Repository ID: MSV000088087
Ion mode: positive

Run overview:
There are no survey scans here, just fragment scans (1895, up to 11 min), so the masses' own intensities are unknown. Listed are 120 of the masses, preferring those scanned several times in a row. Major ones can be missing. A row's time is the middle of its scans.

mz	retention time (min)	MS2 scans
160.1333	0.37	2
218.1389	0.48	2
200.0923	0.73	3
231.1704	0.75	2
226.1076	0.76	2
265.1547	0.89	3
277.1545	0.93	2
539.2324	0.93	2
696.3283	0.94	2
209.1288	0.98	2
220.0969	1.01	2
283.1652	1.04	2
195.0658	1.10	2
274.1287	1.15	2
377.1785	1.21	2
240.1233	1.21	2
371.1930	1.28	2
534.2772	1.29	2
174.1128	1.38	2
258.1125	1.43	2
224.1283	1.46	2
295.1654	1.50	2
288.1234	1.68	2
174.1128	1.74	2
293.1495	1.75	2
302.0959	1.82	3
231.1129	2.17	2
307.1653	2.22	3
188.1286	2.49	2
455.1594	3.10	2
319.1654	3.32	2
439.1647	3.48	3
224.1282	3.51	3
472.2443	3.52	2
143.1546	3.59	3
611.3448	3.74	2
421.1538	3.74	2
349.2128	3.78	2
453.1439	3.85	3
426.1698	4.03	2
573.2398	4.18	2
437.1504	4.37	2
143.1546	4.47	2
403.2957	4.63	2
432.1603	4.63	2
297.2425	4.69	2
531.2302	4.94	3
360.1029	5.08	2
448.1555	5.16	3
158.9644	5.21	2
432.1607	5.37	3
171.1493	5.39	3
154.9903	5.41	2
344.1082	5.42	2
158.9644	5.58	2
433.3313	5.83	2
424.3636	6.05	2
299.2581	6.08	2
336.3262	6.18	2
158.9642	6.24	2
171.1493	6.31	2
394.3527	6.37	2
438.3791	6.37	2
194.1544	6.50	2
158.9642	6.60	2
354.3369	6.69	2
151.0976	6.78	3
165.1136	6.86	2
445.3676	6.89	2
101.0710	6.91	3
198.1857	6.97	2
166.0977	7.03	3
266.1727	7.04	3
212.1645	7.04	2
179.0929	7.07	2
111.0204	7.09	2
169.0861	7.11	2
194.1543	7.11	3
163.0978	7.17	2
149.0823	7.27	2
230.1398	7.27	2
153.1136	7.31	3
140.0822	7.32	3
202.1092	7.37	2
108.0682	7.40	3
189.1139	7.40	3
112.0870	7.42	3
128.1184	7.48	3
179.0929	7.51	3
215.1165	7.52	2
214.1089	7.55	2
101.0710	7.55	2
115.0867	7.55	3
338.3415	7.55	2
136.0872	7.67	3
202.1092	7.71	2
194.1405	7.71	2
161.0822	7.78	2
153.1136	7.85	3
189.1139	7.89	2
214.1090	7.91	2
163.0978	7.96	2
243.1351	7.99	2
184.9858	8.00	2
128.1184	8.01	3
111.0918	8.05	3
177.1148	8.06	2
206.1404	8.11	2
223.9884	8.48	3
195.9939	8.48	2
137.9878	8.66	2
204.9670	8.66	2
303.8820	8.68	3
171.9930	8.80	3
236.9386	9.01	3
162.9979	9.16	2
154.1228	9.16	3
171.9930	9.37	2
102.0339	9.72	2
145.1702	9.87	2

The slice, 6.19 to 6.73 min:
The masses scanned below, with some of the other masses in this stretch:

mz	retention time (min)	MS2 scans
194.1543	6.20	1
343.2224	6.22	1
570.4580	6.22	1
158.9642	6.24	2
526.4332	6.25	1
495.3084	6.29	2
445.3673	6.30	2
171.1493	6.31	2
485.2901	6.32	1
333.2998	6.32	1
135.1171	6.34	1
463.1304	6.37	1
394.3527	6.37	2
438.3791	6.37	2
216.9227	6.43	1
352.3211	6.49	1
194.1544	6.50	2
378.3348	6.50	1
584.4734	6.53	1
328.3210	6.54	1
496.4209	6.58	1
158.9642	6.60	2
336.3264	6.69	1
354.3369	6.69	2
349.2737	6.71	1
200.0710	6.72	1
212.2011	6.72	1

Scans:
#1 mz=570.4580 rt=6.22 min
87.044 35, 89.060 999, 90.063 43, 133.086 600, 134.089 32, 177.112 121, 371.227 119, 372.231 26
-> Likely formula C29H60O9 ([M+NH4]+, ion C29H64NO9+). Likely class: Organooxygen compounds.
Structure candidates for C29H60O9 [M+NH4]+, most likely first:
CCCCCCCCCCCC(C)OCCOCCOCCOCCOCCOCCOCCOCCO: 26%
CCCCCCCCCCCCCOCCOCCOCCOCCOCCOCCOCCOCCO: 14%
CCCCCCCCCCC(CC)OCCOCCOCCOCCOCCOCCOCCOCCO (in silico): 4%
CCCCCCC(CCCCCC)OCCOCCOCCOCCOCCOCCOCCOCCO (in silico): 3%
something else: 53%
Assigned peaks:
89.060: C4H9O2+
133.086: C6H13O3+
177.112: C8H17O4+
371.227: C16H35O9+ loss of C13H29N

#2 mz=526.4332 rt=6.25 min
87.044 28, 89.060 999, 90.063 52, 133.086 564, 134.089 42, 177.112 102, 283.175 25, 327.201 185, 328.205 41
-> Likely formula C27H56O8 ([M+NH4]+, ion C27H60NO8+). Likely class: Organooxygen compounds.
Structure candidates for C27H56O8 [M+NH4]+, most likely first:
CCCCCCCCCCCCCOCCOCCOCCOCCOCCOCCOCCO: 19%
CCCCCCCCCCCC(C)OCCOCCOCCOCCOCCOCCOCCO (in silico): 10%
something else: 71%
Assigned peaks:
327.201: C14H31O8+ loss of C13H29N

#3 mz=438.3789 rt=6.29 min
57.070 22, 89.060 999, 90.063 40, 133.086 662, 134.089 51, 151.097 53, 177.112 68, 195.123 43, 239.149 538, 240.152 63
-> Likely formula C23H48O6 ([M+NH4]+, ion C23H52NO6+). Likely class: Organooxygen compounds.
Structure candidates for C23H48O6 [M+NH4]+, most likely first:
2-[2-[2-[2-(2-tridecoxyethoxy)ethoxy]ethoxy]ethoxy]ethanol, CCCCCCCCCCCCCOCCOCCOCCOCCOCCO: 14%
CCCCCCCCCCCC(C)OCCOCCOCCOCCOCCO (in silico): 9%
CCCCCCCC(CCCCC)OCCOCCOCCOCCOCCO: 3%
something else: 74%
Assigned peaks:
151.097: C6H15O4+
195.123: C8H19O5+
239.149: C10H23O6+ loss of C13H29N

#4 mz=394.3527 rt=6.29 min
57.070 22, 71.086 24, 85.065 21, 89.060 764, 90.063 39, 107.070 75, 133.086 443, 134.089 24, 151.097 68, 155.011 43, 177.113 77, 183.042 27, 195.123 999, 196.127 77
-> Likely formula C21H44O5 ([M+NH4]+, ion C21H48NO5+). Likely class: Organooxygen compounds.
Structure candidates for C21H44O5 [M+NH4]+, most likely first:
2-[2-[2-(2-tridecoxyethoxy)ethoxy]ethoxy]ethanol, CCCCCCCCCCCCCOCCOCCOCCOCCO: 13%
2-[2-[2-(2-tridecan-7-yloxyethoxy)ethoxy]ethoxy]ethanol, CCCCCCC(CCCCCC)OCCOCCOCCOCCO: 6%
CCCCCCCCCCCC(C)OCCOCCOCCOCCO (in silico): 4%
something else: 77%
Assigned peaks:
107.070: C4H11O3+
151.097: C6H15O4+
195.123: C8H19O5+ loss of C13H29N

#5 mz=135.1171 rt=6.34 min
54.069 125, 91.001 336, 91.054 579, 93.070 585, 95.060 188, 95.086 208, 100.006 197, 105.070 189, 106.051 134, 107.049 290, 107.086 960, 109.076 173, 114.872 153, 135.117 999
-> The ion is C10H15+.
Structure candidates for C10H16O [M+H-H2O]+, most likely first:
Carveol, C=C(C)C1CC=C(C)C(O)C1: 26%
Pinocarveol, C=C1C(O)CC2CC1C2(C)C: 4%
C=C(C)C1CCC(C)=CC1O: 3%
Myrtenol, CC1(C)C2CC=C(CO)C1C2: 3%
something else: 64%
Assigned peaks:
91.054: C7H7+ loss of C3H8
93.070: C7H9+ loss of C3H6
95.086: C7H11+ loss of C3H4
105.070: C8H9+ loss of C2H6
107.086: C8H11+ loss of C2H4
135.117: C10H15+ precursor

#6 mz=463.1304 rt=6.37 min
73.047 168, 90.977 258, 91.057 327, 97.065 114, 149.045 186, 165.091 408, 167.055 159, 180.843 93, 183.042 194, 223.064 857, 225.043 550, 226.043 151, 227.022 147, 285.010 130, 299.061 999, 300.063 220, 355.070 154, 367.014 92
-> Likely siloxane background ion.

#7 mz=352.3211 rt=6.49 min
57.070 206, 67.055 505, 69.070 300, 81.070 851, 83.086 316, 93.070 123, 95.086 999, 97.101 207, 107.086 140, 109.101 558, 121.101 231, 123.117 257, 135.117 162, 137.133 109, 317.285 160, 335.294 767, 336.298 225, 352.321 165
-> The ion is C22H42NO2+. Likely class: Fatty Acyls.
Assigned peaks:
57.070: C4H9+
67.055: C5H7+
69.070: C5H9+
81.070: C6H9+
83.086: C6H11+
93.070: C7H9+
95.086: C7H11+
97.101: C7H13+
107.086: C8H11+
109.101: C8H13+
121.101: C9H13+
123.117: C9H15+
135.117: C10H15+
137.133: C10H17+
317.285: C22H37O+ loss of H2O + NH3
335.294: C22H39O2+ loss of NH3
352.321: C22H42NO2+ precursor

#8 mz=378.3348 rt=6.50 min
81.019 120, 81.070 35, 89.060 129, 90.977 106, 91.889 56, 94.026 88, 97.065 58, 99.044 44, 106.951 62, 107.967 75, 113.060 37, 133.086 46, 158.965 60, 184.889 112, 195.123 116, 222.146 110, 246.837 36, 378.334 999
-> The ion is C22H45NNaO2+. This ion alone may not settle the call.
Assigned peaks:
81.070: C6H9+
94.026: C3H5NNaO+
97.065: C6H9O+
99.044: C5H7O2+
113.060: C6H9O2+
222.146: C11H21NNaO2+ loss of C11H24
378.334: C22H45NNaO2+ precursor

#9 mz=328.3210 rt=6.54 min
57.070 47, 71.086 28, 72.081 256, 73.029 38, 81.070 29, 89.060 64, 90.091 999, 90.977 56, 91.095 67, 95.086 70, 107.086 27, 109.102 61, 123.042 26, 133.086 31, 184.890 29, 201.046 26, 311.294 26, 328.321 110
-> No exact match. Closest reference: Palmitoylethanolamide, CCCCCCCCCCCCCCCC(=O)NCCO ([M+H]+ 300.2897), shifted by +28.0313 (+C2H4). Formula C20H41NO2, [M+H]+. The scaffold is a hypothesis.
Assigned peaks:
57.070: C4H9+
71.086: C5H11+
72.081: C4H10N+
81.070: C6H9+
90.091: C4H12NO+
95.086: C7H11+
109.102: C8H13+
311.294: C20H39O2+ loss of NH3
328.321: C20H42NO2+ precursor

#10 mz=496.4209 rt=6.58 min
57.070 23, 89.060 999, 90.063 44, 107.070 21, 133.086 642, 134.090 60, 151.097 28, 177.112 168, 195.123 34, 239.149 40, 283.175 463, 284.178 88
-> Likely formula C26H54O7 ([M+NH4]+, ion C26H58NO7+). Likely class: Organooxygen compounds.
Assigned peaks:
239.149: C10H23O6+
283.175: C12H27O7+

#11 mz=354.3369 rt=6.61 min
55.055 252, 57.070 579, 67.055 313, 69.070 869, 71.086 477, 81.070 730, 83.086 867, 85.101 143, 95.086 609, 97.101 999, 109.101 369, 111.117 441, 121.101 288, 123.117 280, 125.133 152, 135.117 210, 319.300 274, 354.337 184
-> Level 3: related to FA 22:1 amide, with +O (+15.9949 Da). Ion C22H44NO2+, neutral C22H43NO2. Likely change: an extra oxygen (hydroxylated or oxidized form). Treat the relationship as a lead only.
Assigned peaks:
55.055: C4H7+
57.070: C4H9+
67.055: C5H7+
69.070: C5H9+
71.086: C5H11+
81.070: C6H9+
83.086: C6H11+
85.101: C6H13+
95.086: C7H11+
97.101: C7H13+
109.101: C8H13+
111.117: C8H15+
121.101: C9H13+
123.117: C9H15+
125.133: C9H17+
135.117: C10H15+
319.300: C22H39O+ loss of H2O + NH3
354.337: C22H44NO2+ precursor

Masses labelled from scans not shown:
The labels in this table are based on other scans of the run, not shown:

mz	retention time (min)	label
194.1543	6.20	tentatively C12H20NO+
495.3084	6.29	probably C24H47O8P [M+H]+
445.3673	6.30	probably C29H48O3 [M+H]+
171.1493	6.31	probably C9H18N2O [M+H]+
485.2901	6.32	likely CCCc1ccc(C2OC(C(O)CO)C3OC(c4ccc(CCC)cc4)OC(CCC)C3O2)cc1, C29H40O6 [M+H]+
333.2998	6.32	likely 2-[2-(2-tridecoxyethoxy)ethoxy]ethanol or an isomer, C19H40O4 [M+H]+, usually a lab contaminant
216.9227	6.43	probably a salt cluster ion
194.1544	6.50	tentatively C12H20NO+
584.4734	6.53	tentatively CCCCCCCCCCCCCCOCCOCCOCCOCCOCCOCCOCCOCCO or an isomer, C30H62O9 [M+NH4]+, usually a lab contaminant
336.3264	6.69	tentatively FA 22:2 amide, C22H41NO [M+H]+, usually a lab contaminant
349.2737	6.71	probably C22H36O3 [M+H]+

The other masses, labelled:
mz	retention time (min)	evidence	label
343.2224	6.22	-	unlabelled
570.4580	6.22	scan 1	probably C29H60O9 [M+NH4]+, in a PEG-type series, so probably a contaminant
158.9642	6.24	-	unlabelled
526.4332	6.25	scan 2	probably C27H56O8 [M+NH4]+, in a PEG-type series, so probably a contaminant
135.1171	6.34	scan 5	C10H15+
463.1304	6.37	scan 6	probably a siloxane background ion
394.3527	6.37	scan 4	probably C21H44O5 [M+NH4]+, in a PEG-type series, so probably a contaminant
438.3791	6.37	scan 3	probably C23H48O6 [M+NH4]+, in a PEG-type series, so probably a contaminant
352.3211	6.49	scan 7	C22H42NO2+
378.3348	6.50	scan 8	probably C22H45NNaO2+
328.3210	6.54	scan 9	probably C20H41NO2 [M+H]+
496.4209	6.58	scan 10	probably C26H54O7 [M+NH4]+, in a PEG-type series, so probably a contaminant
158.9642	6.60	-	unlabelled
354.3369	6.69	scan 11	C22H44NO2+
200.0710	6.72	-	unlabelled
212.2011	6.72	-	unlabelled